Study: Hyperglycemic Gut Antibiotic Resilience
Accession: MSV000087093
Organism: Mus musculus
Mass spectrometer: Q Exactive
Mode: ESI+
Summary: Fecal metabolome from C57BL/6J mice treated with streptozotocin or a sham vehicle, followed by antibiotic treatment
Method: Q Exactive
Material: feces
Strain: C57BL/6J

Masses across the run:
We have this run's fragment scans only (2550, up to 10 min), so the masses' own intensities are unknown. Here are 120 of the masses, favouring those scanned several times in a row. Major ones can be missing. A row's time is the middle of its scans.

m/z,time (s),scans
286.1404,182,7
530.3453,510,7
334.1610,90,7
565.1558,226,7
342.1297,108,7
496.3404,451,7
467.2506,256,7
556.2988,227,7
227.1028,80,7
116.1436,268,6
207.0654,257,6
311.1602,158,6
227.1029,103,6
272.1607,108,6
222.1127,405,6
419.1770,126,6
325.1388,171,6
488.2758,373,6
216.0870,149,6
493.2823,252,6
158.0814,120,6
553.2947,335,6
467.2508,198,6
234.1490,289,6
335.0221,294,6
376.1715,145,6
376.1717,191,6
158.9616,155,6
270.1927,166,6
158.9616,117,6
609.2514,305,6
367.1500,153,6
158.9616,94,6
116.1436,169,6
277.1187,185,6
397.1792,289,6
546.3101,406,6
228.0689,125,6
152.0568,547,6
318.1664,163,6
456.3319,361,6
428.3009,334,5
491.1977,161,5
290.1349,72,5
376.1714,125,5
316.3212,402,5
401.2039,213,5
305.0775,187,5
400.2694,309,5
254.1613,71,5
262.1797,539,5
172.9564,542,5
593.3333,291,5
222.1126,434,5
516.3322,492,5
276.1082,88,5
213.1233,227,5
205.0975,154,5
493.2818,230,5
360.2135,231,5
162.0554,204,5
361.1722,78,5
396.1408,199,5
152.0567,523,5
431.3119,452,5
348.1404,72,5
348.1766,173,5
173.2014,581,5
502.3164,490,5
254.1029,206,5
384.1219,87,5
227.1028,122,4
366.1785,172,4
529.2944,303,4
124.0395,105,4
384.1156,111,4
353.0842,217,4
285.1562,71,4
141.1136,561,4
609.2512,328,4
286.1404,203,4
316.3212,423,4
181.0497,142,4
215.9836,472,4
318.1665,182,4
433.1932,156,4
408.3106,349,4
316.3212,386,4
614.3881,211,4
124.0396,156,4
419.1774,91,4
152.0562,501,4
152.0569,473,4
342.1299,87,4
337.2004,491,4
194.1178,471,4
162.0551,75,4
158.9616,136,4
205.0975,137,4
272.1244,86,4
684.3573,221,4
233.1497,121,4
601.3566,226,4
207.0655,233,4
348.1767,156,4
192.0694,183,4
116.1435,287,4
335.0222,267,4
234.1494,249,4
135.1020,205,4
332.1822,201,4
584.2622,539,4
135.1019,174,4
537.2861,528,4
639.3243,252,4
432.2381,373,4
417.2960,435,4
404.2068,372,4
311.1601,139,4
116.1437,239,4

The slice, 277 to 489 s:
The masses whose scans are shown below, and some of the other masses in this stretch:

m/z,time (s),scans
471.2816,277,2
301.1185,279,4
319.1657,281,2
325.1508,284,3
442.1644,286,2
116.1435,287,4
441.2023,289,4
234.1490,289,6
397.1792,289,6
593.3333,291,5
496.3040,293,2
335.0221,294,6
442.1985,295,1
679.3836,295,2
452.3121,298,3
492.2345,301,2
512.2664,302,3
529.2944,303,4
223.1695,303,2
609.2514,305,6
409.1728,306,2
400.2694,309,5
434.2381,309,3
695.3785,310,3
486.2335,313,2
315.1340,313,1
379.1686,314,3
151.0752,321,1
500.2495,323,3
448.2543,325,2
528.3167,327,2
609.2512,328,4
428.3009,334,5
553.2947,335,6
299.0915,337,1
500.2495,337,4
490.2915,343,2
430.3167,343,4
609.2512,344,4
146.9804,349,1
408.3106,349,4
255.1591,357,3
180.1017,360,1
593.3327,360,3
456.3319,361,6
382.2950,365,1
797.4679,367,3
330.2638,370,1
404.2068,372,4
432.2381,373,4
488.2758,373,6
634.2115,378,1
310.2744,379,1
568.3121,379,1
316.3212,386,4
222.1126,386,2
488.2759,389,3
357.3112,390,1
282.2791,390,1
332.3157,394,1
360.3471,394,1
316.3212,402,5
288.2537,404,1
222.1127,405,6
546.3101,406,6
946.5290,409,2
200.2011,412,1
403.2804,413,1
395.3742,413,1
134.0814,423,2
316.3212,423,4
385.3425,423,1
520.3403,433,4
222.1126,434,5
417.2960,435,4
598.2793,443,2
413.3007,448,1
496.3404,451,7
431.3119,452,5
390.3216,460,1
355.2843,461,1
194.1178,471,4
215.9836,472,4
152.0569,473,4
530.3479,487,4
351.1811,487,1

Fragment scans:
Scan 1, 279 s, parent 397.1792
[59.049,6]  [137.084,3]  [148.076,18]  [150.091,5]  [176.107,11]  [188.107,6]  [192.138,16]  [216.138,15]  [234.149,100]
Best ion formula, uncertain: C19H29N2O5S+. (p = 0.56).
Peak formulas, by exact mass: 59.049 C3H7O+ | 148.076 C9H10NO+ | 150.091 C9H12NO+ | 176.107 C11H14NO+ | 188.107 C12H14NO+ | 192.138 C12H18NO+ | 216.138 C14H18NO+ | 234.149 C14H20NO2+

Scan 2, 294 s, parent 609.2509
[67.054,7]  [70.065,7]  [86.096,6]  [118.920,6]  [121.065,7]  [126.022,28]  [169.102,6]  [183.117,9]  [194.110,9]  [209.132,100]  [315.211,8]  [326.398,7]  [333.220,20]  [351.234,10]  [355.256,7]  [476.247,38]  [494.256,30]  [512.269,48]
Best ion formula, uncertain: C26H45N2O10S2+. (p = 0.76). Class: Steroids and steroid derivatives.
Chance of each structure for C26H41NO10S2 [M+NH4]+: CC(CCC(=O)NCCS(=O)(=O)O)C1CCC2C3C(=O)CC4CC(=O)CCC4(C)C3CC(OS(=O)(=O)O)C12C (in silico) 11% | CC(CCC(=O)NCCS(=O)(=O)O)C1CCC2C3C(OS(=O)(=O)O)CC4=CC(=O)CCC4(C)C3CC(O)C12C (in silico) 4% | other 85%
Peak formulas, by exact mass: 67.054 C5H7+ | 70.065 C4H8N+ | 86.096 C5H12N+ | 121.065 C8H9O+ | 126.022 C2H8NO3S+ | 183.117 C14H15+ | 512.269 C26H42NO7S+ loss of H3NO3S

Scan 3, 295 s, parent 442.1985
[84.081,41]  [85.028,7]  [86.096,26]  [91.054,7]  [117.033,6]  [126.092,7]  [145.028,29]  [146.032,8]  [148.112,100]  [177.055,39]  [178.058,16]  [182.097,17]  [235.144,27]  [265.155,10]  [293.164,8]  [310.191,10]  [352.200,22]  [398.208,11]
Losses from the precursor: CO2 to 398.208. Candidate ion formulas, none certain: C23H28N3O6+ 0.60. The first would be C23H27N3O6 as [M+H]+. If C23H28N3O6+: fragment formulas: 398.208 C22H28N3O4+, 310.191 C19H24N3O+, 265.155 C14H21N2O3+, 235.144 C13H19N2O2+, 182.097 C13H12N+, 177.055 C10H9O3+, 148.112 C10H14N+, 145.028 C9H5O2+, 126.092 C7H12NO+, 117.033 C8H5O+, 91.054 C7H7+, 86.096 C5H12N+, 85.028 C4H5O2+, 84.081 C5H10N+.

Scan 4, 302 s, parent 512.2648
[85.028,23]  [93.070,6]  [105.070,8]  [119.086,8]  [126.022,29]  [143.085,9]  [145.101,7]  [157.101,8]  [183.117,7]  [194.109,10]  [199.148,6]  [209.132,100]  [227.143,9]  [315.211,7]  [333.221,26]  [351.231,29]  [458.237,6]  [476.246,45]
Low-mass fragments fit 157.101 C12H13+, 145.101 C11H13+, 143.085 C11H11+, 119.086 C9H11+, 105.070 C8H9+, 93.070 C7H9+, 85.028 C4H5O2+.

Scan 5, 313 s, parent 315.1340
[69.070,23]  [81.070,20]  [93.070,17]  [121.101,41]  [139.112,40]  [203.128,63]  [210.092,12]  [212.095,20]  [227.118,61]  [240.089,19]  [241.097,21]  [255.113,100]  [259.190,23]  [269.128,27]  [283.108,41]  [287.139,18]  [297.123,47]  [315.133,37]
C17H19N2O4+; most likely C17H18N2O4 as [M+H]+. No structure assigned. (p = 0.73).
Peak formulas, by exact mass: 69.070 C5H9+ | 81.070 C6H9+ | 93.070 C7H9+ | 121.101 C9H13+ | 139.112 C9H15O+ | 212.095 C13H12N2O+• | 227.118 C14H15N2O+ loss of C3H4O3 | 240.089 C14H12N2O2+• | 241.097 C14H13N2O2+ loss of C3H6O2 | 255.113 C15H15N2O2+ loss of C2H4O2 | 269.128 C16H17N2O2+ loss of CH2O2 | 283.108 C16H15N2O3+ loss of CH4O | 287.139 C16H19N2O3+ loss of CO | 297.123 C17H17N2O3+ loss of H2O | 315.133 C17H19N2O4+ (precursor)

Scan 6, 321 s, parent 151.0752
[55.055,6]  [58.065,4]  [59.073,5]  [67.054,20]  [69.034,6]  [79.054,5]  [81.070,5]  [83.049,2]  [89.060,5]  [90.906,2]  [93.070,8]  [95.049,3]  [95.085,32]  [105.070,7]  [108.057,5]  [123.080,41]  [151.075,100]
C9H11O2+; most likely C9H10O2 as [M+H]+. No structure assigned. (p = 0.71).
Chance of each structure for C9H10O2 [M+H]+: 2-Ethyl-4-(2-furanyl)-2-propenal, CCC(C=O)=Cc1ccco1 12% | 2-methyl-3-(3-methylfuran-2-yl)prop-2-enal, CC(C=O)=Cc1occc1C 6% | other 82%
Peak formulas, by exact mass: 55.055 C4H7+ loss of C5H4O2 | 67.054 C5H7+ loss of C4H4O2 | 69.034 C4H5O+ loss of C5H6O | 79.054 C6H7+ loss of C3H4O2 | 81.070 C6H9+ loss of C3H2O2 | 83.049 C5H7O+ loss of C4H4O | 93.070 C7H9+ loss of C2H2O2 | 95.049 C6H7O+ loss of C3H4O | 95.085 C7H11+ loss of C2O2 | 105.070 C8H9+ loss of CH2O2 | 108.057 C7H8O+• | 123.080 C8H11O+ loss of CO | 151.075 C9H11O2+ (precursor)

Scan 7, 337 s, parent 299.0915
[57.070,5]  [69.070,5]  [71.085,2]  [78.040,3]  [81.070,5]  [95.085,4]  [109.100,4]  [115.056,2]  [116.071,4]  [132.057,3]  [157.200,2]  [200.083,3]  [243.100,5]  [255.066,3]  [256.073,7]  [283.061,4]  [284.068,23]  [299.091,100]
[M+H]+ of C17H14O5; a weak lead is Alfalone, COc1ccc(-c2coc3cc(OC)c(O)cc3c2=O)cc1 or something close to it. (p = 0.50). Class: Isoflavonoids.
Peak formulas, by exact mass: 69.070 C5H9+ | 81.070 C6H9+ | 132.057 C9H8O+• | 200.083 C13H12O2+• | 255.066 C15H11O4+ loss of C2H4O | 256.073 C15H12O4+• | 283.061 C16H11O5+ loss of CH4 | 284.068 C16H12O5+• | 299.091 C17H15O5+ (precursor)

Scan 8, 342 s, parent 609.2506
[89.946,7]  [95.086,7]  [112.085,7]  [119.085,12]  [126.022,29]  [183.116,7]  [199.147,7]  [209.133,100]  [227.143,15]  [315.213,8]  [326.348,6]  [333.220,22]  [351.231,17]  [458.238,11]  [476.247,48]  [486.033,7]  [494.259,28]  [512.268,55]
Best ion formula, uncertain: C26H45N2O10S2+. (p = 0.76). Class: Steroids and steroid derivatives.
Chance of each structure for C26H41NO10S2 [M+NH4]+: CC(CCC(=O)NCCS(=O)(=O)O)C1CCC2C3C(=O)CC4CC(=O)CCC4(C)C3CC(OS(=O)(=O)O)C12C (in silico) 11% | CC(CCC(=O)NCCS(=O)(=O)O)C1CCC2C3C(OS(=O)(=O)O)CC4=CC(=O)CCC4(C)C3CC(O)C12C (in silico) 4% | other 85%
Peak formulas, by exact mass: 95.086 C7H11+ | 119.085 C9H11+ | 126.022 C2H8NO3S+ | 183.116 C14H15+ | 199.147 C15H19+ | 227.143 C16H19O+ | 494.259 C23H44NO6S2+ | 512.268 C26H42NO7S+ loss of H3NO3S

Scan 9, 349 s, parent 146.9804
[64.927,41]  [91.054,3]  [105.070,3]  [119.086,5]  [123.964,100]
Reads as inorganic or metal-containing ion. (p = 0.80)

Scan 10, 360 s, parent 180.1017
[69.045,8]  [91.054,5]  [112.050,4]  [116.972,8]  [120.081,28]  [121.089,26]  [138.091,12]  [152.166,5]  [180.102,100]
Best ion formula, uncertain: C10H14NO2+. (p = 0.89). Class: Pyridines and derivatives. This scan alone may not settle the call.
Peak formulas, by exact mass: 91.054 C7H7+ loss of C3H7NO2 | 120.081 C8H10N+ loss of C2H4O2 | 121.089 C8H11N+• | 138.091 C8H12NO+ loss of C2H2O | 180.102 C10H14NO2+ (precursor)

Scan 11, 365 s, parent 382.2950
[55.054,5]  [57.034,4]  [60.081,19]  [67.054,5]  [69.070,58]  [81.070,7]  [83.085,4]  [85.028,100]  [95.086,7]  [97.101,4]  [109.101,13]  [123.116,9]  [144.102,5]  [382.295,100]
Ion formula C22H40NO4+; adduct and structure open. (p = 1.00).
Peak formulas, by exact mass: 55.054 C4H7+ | 57.034 C3H5O+ | 60.081 C3H10N+ | 67.054 C5H7+ | 69.070 C5H9+ | 81.070 C6H9+ | 85.028 C4H5O2+ | 95.086 C7H11+ | 109.101 C8H13+ | 123.116 C9H15+ | 144.102 C7H14NO2+ | 382.295 C22H40NO4+ (precursor)

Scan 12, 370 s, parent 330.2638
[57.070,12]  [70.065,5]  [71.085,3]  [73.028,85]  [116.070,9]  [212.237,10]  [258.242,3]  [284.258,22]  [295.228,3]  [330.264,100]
Ion formula C18H36NO4+; adduct and structure open. (p = 0.99).
Peak formulas, by exact mass: 57.070 C4H9+ | 70.065 C4H8N+ | 73.028 C3H5O2+ | 116.070 C5H10NO2+ | 212.237 C14H30N+ | 258.242 C15H32NO2+ loss of C3H4O2 | 284.258 C17H34NO2+ loss of CH2O2 | 330.264 C18H36NO4+ (precursor)

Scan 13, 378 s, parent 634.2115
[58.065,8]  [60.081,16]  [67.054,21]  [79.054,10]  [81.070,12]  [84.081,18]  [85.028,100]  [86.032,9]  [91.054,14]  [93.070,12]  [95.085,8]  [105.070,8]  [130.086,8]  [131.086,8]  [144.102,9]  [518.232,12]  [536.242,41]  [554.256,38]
[M+K]+ of C26H45NO10S2; a weak lead is 3-Sulfocholyltaurine, CC(CCC(=O)NCCS(=O)(=O)O)C1CCC2C3C(O)CC4CC(OS(=O)(=O)O)CCC4(C)C3CC(O)C12C or something close to it. (p = 0.52). Class: Steroids and steroid derivatives. Another ion of the same compound would help confirm this.
Peak formulas, by exact mass: 58.065 C3H8N+ | 60.081 C3H10N+ | 67.054 C5H7+ | 79.054 C6H7+ | 81.070 C6H9+ | 84.081 C5H10N+ | 85.028 C4H5O2+ | 91.054 C7H7+ | 93.070 C7H9+ | 95.085 C7H11+ | 105.070 C8H9+ | 130.086 C6H12NO2+ | 131.086 C10H11+ | 144.102 C7H14NO2+ | 554.256 C26H45KNO7S+ loss of SO3

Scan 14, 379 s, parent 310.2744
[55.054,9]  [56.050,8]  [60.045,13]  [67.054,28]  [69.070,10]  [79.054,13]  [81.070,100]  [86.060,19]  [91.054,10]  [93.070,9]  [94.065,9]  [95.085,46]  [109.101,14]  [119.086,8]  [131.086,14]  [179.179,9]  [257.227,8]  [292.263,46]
Ion formula C19H36NO2+; adduct and structure open. (p = 0.99).
Peak formulas, by exact mass: 55.054 C4H7+ | 56.050 C3H6N+ | 60.045 C2H6NO+ | 67.054 C5H7+ | 69.070 C5H9+ | 79.054 C6H7+ | 81.070 C6H9+ | 86.060 C4H8NO+ | 91.054 C7H7+ | 93.070 C7H9+ | 94.065 C6H8N+ | 95.085 C7H11+ | 109.101 C8H13+ | 119.086 C9H11+ | 131.086 C10H11+ | 179.179 C13H23+ | 257.227 C19H29+ loss of 2 H2O + NH3 | 292.263 C19H34NO+ loss of H2O

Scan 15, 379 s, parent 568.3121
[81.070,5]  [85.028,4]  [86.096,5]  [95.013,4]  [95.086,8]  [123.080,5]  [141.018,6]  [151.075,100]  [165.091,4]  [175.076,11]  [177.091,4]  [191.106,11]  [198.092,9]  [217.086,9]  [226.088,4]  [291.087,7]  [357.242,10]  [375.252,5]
C29H46NO10+; most likely C29H42O10 as [M+NH4]+. No structure assigned. (p = 0.95).
Peak formulas, by exact mass: 81.070 C6H9+ | 95.013 C5H3O2+ | 95.086 C7H11+ | 123.080 C8H11O+ | 141.018 C6H5O4+ | 151.075 C9H11O2+ | 175.076 C11H11O2+ | 177.091 C11H13O2+ | 191.106 C12H15O2+ | 198.092 C13H12NO+ | 217.086 C13H13O3+ | 291.087 C15H15O6+ | 357.242 C23H33O3+ | 375.252 C23H35O4+

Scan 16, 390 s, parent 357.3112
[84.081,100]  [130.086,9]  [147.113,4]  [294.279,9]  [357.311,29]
C20H41N2O3+; most likely C20H40N2O3 as [M+H]+. No structure assigned. (p = 0.99). Class: Carboxylic acids and derivatives.
Chance of each structure for C20H40N2O3 [M+H]+: N6-myristoyl lysine, CCCCCCCCCCCCCC(=O)NCCCCC(N)C(=O)O 13% | Lys-C14:0, CCCCCCCCCCCCCC(=O)NC(CCCCN)C(=O)O 13% | other 74%
Peak formulas, by exact mass: 84.081 C5H10N+ | 130.086 C6H12NO2+ | 294.279 C19H36NO+ loss of CH5NO2 | 357.311 C20H41N2O3+ (precursor)

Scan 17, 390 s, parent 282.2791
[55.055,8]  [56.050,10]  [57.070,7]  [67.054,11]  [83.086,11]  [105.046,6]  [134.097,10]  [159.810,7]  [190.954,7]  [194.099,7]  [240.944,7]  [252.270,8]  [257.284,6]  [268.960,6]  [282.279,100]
Ion formula C18H36NO+; adduct and structure open.

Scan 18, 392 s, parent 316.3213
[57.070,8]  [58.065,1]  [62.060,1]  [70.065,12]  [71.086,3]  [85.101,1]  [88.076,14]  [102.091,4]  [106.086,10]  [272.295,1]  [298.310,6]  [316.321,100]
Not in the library, but it fragments like Lauryldiethanolamine (CCCCCCCCCCCCN(CCO)CCO) offset by +42.0470 = +C3H6. Formula C19H41NO2, [M+H]+. Most simply C3H6 more (longer chain), position undetermined.
Peak formulas, by exact mass: 57.070 C4H9+ | 58.065 C3H8N+ | 62.060 C2H8NO+ | 70.065 C4H8N+ | 71.086 C5H11+ | 85.101 C6H13+ | 88.076 C4H10NO+ | 102.091 C5H12NO+ | 106.086 C4H12NO2+ | 272.295 C17H38NO+ loss of C2H4O | 298.310 C19H40NO+ loss of H2O | 316.321 C19H42NO2+ (precursor)

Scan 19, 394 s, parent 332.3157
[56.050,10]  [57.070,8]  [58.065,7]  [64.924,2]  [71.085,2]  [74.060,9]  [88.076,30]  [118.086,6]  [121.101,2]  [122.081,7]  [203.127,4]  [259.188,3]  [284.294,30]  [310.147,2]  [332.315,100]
Ion formula C19H42NO3+; adduct and structure open. (p = 0.97). Class: Organonitrogen compounds.
Chance of each structure for C19H42NO3 [M]+: CCCCCCCCCCCCCCC[N+](O)(CCO)CCO (in silico) 14% | other 86%
Peak formulas, by exact mass: 56.050 C3H6N+ | 57.070 C4H9+ | 58.065 C3H8N+ | 71.085 C5H11+ | 74.060 C3H8NO+ | 88.076 C4H10NO+ | 118.086 C5H12NO2+ | 121.101 C9H13+ | 122.081 C4H12NO3+ | 284.294 C18H38NO+ loss of CH4O2 | 332.315 C19H42NO3+ (precursor)

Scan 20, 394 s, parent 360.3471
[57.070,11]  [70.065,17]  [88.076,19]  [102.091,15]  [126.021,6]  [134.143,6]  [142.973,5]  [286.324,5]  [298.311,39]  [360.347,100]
C21H46NO3+; most likely C21H45NO3 as [M+H]+. No structure assigned. (p = 0.96). Class: Organonitrogen compounds.
Chance of each structure for C21H45NO3 [M+H]+: CCCCCCCCCCCCCCCN(CCO)CCOCCO (in silico) 22% | other 78%
Peak formulas, by exact mass: 57.070 C4H9+ | 70.065 C4H8N+ | 88.076 C4H10NO+ | 102.091 C5H12NO+ | 298.311 C19H40NO+ loss of C2H6O2 | 360.347 C21H46NO3+ (precursor)

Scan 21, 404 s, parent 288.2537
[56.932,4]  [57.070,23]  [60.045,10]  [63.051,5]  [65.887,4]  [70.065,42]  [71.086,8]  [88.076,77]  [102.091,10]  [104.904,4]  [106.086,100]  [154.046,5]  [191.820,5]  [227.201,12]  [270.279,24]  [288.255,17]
C16H33NO3, seen as [M+H]+. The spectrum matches Lauryl diethanolamide, CCCCCCCCCCCC(=O)N(CCO)CCO (MSI level 2). Branching and double-bond position are not determined by this spectrum. Belongs to Lipids and lipid-like molecules > Fatty Acyls.
Peak formulas, by exact mass: 57.070 C4H9+ | 70.065 C4H8N+ | 71.086 C5H11+ | 88.076 C4H10NO+ | 106.086 C4H12NO2+ | 227.201 C14H27O2+ loss of C2H7NO | 288.255 C16H34NO3+ (precursor)

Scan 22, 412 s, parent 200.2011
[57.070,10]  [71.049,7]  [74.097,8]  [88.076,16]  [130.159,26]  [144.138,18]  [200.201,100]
C12H26NO+; most likely C12H25NO as [M+H]+. No structure assigned. (p = 0.99).
Chance of each structure for C12H25NO [M+H]+: N,N-dibutylbutanamide, CCCCN(CCCC)C(=O)CCC 47% | other 53%
Peak formulas, by exact mass: 57.070 C4H9+ | 71.049 C4H7O+ | 74.097 C4H12N+ | 88.076 C4H10NO+ | 130.159 C8H20N+ loss of C4H6O | 144.138 C8H18NO+ loss of C4H8 | 200.201 C12H26NO+ (precursor)

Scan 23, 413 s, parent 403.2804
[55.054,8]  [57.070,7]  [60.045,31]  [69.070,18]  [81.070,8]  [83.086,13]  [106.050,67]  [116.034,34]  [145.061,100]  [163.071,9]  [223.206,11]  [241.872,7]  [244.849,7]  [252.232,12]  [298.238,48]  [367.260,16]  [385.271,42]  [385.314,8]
C20H39N2O6+; most likely C20H38N2O6 as [M+H]+. No structure assigned. (p = 0.97). Class: Carboxylic acids and derivatives.
Chance of each structure for C20H38N2O6 [M+H]+: CC(C)CCCCCCCCCC(O)CC(=O)NCC(=O)NC(CO)C(=O)O (in silico) 12% | CCCCCCCCCCCCC(O)CC(=O)NCC(=O)NC(CO)C(=O)O (in silico) 6% | other 82%
Peak formulas, by exact mass: 55.054 C4H7+ | 57.070 C4H9+ | 60.045 C2H6NO+ | 69.070 C5H9+ | 81.070 C6H9+ | 83.086 C6H11+ | 106.050 C3H8NO3+ | 116.034 C4H6NO3+ | 145.061 C5H9N2O3+ | 163.071 C5H11N2O4+ | 223.206 C15H27O+ | 252.232 C16H30NO+ | 298.238 C17H32NO3+ | 367.260 C20H35N2O4+ loss of 2 H2O | 385.271 C20H37N2O5+ loss of H2O

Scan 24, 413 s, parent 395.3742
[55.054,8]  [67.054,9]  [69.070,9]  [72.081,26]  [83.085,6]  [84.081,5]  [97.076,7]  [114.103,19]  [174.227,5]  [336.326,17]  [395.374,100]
C23H47N4O+; most likely C23H46N4O as [M+H]+. No structure assigned. (p = 0.94). Class: Fatty Acyls.
Peak formulas, by exact mass: 55.054 C4H7+ | 67.054 C5H7+ | 69.070 C5H9+ | 72.081 C4H10N+ | 83.085 C6H11+ | 84.081 C5H10N+ | 97.076 C5H9N2+ | 114.103 C5H12N3+ | 336.326 C22H42NO+ loss of CH5N3 | 395.374 C23H47N4O+ (precursor)

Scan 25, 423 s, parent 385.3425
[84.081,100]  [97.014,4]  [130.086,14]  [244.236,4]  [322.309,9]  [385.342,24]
C22H45N2O3+; most likely C22H44N2O3 as [M+H]+. No structure assigned. (p = 0.98). Class: Carboxylic acids and derivatives.
Chance of each structure for C22H44N2O3 [M+H]+: 2-amino-6-(hexadecanoylamino)hexanoic acid, CCCCCCCCCCCCCCCC(=O)NCCCCC(N)C(=O)O 18% | Lys-C16:0, CCCCCCCCCCCCCCCC(=O)NC(CCCCN)C(=O)O 12% | other 70%
Peak formulas, by exact mass: 84.081 C5H10N+ | 130.086 C6H12NO2+ | 322.309 C21H40NO+ loss of CH5NO2 | 385.342 C22H45N2O3+ (precursor)

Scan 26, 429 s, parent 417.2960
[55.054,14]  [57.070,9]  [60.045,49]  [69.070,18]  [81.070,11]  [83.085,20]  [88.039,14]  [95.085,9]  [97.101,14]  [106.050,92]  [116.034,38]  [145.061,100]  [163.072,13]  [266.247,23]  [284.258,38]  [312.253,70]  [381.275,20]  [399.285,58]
C21H41N2O6+; most likely C21H40N2O6 as [M+H]+. No structure assigned. (p = 0.98). Class: Carboxylic acids and derivatives.
Chance of each structure for C21H40N2O6 [M+H]+: CCCCCCCCCCCCCC(O)CC(=O)NCC(=O)NC(CO)C(=O)O (in silico) 15% | CC(C)CCCCCCCCCCC(O)CC(=O)NCC(=O)NC(CO)C(=O)O (in silico) 6% | other 79%
Peak formulas, by exact mass: 55.054 C4H7+ | 57.070 C4H9+ | 60.045 C2H6NO+ | 69.070 C5H9+ | 81.070 C6H9+ | 83.085 C6H11+ | 88.039 C3H6NO2+ | 95.085 C7H11+ | 97.101 C7H13+ | 106.050 C3H8NO3+ | 116.034 C4H6NO3+ | 145.061 C5H9N2O3+ | 163.072 C5H11N2O4+ | 266.247 C17H32NO+ | 284.258 C17H34NO2+ | 312.253 C18H34NO3+ | 381.275 C21H37N2O4+ loss of 2 H2O | 399.285 C21H39N2O5+ loss of H2O

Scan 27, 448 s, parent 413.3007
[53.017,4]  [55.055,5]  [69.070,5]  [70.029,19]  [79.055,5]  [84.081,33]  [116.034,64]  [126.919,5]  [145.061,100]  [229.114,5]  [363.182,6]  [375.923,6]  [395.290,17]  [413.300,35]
Ion formula C22H41N2O5+; adduct and structure open. (p = 0.99). Class: Carboxylic acids and derivatives.
Peak formulas, by exact mass: 55.055 C4H7+ | 69.070 C5H9+ | 70.029 C3H4NO+ | 79.055 C6H7+ | 84.081 C5H10N+ | 116.034 C4H6NO3+ | 145.061 C5H9N2O3+ | 395.290 C22H39N2O4+ loss of H2O | 413.300 C22H41N2O5+ (precursor)

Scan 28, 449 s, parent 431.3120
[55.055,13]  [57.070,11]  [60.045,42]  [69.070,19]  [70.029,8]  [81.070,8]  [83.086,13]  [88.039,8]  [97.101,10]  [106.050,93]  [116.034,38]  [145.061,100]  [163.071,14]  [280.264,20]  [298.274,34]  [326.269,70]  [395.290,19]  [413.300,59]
C22H43N2O6+; most likely C22H42N2O6 as [M+H]+. No structure assigned. (p = 0.98). Class: Carboxylic acids and derivatives.
Peak formulas, by exact mass: 55.055 C4H7+ | 57.070 C4H9+ | 60.045 C2H6NO+ | 69.070 C5H9+ | 70.029 C3H4NO+ | 81.070 C6H9+ | 83.086 C6H11+ | 88.039 C3H6NO2+ | 97.101 C7H13+ | 106.050 C3H8NO3+ | 116.034 C4H6NO3+ | 145.061 C5H9N2O3+ | 163.071 C5H11N2O4+ | 280.264 C18H34NO+ | 298.274 C18H36NO2+ | 326.269 C19H36NO3+ | 395.290 C22H39N2O4+ loss of 2 H2O | 413.300 C22H41N2O5+ loss of H2O

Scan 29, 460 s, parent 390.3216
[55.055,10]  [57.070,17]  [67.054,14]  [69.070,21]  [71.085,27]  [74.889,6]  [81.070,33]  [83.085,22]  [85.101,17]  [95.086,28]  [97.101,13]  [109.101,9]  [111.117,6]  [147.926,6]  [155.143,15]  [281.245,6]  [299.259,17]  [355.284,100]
Tentatively the lipid MG 18:1;O (C21H40O5, [M+NH4]+). (p = 0.69).
Peak formulas, by exact mass: 55.055 C4H7+ | 57.070 C4H9+ | 67.054 C5H7+ | 69.070 C5H9+ | 71.085 C5H11+ | 81.070 C6H9+ | 83.085 C6H11+ | 85.101 C6H13+ | 95.086 C7H11+ | 97.101 C7H13+ | 109.101 C8H13+ | 111.117 C8H15+ | 155.143 C10H19O+ | 355.284 C21H39O4+ loss of H2O + NH3

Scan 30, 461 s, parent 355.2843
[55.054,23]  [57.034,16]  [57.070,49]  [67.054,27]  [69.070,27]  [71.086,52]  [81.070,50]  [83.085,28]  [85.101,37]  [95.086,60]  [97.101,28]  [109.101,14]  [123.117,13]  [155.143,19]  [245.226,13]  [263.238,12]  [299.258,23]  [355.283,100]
Elutes with scan 29, and the two masses fit one molecule, C21H40O5, as [M+NH4]+ there and [M+H-H2O]+ here. The ion is then C21H39O4+.
Peak formulas, by exact mass: 55.054 C4H7+ | 57.034 C3H5O+ | 57.070 C4H9+ | 67.054 C5H7+ | 69.070 C5H9+ | 71.086 C5H11+ | 81.070 C6H9+ | 83.085 C6H11+ | 85.101 C6H13+ | 95.086 C7H11+ | 97.101 C7H13+ | 109.101 C8H13+ | 123.117 C9H15+ | 155.143 C10H19O+ | 245.226 C18H29+ | 263.238 C18H31O+ loss of C3H8O3 | 299.258 C18H35O3+ loss of C3H4O | 355.283 C21H39O4+ (precursor)

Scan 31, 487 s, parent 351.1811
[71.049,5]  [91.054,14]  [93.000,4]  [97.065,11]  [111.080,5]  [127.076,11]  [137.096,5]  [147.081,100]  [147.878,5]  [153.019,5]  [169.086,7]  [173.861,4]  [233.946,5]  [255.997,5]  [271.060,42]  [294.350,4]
Ion formula C19H27O6+; adduct and structure open. (p = 0.99).
Peak formulas, by exact mass: 71.049 C4H7O+ | 91.054 C7H7+ | 97.065 C6H9O+ | 111.080 C7H11O+ | 127.076 C7H11O2+ | 137.096 C9H13O+ | 147.081 C10H11O+ | 153.019 C7H5O4+ | 169.086 C9H13O3+

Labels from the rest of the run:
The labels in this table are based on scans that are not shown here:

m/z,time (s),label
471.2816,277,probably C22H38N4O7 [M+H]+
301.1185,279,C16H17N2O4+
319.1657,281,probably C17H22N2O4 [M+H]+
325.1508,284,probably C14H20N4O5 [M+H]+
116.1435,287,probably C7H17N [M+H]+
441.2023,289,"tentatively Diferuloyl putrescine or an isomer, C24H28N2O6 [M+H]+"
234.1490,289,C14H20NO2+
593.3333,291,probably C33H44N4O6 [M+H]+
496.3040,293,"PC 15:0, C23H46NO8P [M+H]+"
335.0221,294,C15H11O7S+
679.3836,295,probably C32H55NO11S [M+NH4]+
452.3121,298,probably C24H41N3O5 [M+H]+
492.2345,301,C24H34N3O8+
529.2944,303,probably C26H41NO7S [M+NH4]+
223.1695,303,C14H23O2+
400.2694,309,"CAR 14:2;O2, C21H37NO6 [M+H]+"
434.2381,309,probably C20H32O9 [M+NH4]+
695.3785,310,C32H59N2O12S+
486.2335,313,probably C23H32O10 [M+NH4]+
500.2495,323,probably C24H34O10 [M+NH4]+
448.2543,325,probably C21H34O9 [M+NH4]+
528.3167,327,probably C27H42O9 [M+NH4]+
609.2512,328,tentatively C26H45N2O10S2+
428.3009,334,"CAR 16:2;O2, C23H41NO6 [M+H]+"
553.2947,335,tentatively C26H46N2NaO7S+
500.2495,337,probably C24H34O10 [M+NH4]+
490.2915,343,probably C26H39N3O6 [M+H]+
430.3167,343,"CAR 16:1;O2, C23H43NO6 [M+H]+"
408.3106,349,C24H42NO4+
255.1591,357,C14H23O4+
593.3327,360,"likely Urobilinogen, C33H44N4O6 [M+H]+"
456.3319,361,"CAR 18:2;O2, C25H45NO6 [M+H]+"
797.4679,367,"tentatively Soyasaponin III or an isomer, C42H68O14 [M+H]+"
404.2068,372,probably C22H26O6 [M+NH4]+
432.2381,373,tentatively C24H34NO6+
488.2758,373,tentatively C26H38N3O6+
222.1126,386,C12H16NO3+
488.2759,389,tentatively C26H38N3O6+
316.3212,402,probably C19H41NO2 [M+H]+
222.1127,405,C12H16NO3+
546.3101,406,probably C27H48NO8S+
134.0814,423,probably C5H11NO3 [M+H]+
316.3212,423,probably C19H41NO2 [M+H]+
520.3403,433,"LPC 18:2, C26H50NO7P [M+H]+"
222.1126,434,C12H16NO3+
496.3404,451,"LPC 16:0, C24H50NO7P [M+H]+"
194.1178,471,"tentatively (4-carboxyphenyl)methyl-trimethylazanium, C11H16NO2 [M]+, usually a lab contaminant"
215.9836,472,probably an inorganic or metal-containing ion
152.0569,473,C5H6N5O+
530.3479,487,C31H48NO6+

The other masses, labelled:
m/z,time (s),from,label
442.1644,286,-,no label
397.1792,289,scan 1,tentatively C19H29N2O5S+
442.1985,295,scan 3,no label
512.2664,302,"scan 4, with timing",probably [M+H]+ of the molecule that gives 529.2944 (C26H41NO7S)
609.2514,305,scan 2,tentatively C26H45N2O10S2+
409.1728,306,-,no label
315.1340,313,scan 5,probably C17H18N2O4 [M+H]+
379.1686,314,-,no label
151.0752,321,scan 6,probably C9H10O2 [M+H]+
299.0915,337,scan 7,"tentatively Alfalone or an isomer, C17H14O5 [M+H]+"
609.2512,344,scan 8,tentatively C26H45N2O10S2+
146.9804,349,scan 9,probably an inorganic or metal-containing ion
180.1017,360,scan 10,tentatively C10H14NO2+
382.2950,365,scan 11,C22H40NO4+
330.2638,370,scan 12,C18H36NO4+
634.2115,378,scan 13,"tentatively 3-Sulfocholyltaurine or an isomer, C26H45NO10S2 [M+K]+"
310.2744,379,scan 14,C19H36NO2+
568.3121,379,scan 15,probably C29H42O10 [M+NH4]+
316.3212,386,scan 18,probably C19H41NO2 [M+H]+
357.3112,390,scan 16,probably C20H40N2O3 [M+H]+
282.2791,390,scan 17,probably C18H36NO+
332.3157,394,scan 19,C19H42NO3+
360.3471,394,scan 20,probably C21H45NO3 [M+H]+
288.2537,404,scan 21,"putatively Lauryl diethanolamide or an isomer, C16H33NO3 [M+H]+, usually a lab contaminant"
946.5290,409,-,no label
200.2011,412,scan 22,probably C12H25NO [M+H]+
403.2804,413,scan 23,probably C20H38N2O6 [M+H]+
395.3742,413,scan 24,probably C23H46N4O [M+H]+
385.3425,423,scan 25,probably C22H44N2O3 [M+H]+
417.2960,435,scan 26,probably C21H40N2O6 [M+H]+
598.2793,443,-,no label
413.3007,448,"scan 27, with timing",probably [M+H-H2O]+ of the molecule that gives 431.3119 (C22H42N2O6)
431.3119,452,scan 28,probably C22H42N2O6 [M+H]+
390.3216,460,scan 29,"tentatively MG 18:1;O, C21H40O5 [M+NH4]+"
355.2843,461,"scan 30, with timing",probably [M+H-H2O]+ of the molecule that gives 390.3216 (tentatively MG 18:1;O)
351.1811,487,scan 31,C19H27O6+

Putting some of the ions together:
- At 303 s, 2 masses probably come from one molecule, C26H41NO7S: 529.2944 [M+NH4]+ and 512.2664 [M+H]+.
- At 452 s, 2 masses probably come from one molecule, C22H42N2O6: 431.3119 [M+H]+ and 413.3007 [M+H-H2O]+.
- At 460 s, 2 masses probably come from one molecule, tentatively MG 18:1;O (C21H40O5): 390.3216 [M+NH4]+ and 355.2843 [M+H-H2O]+.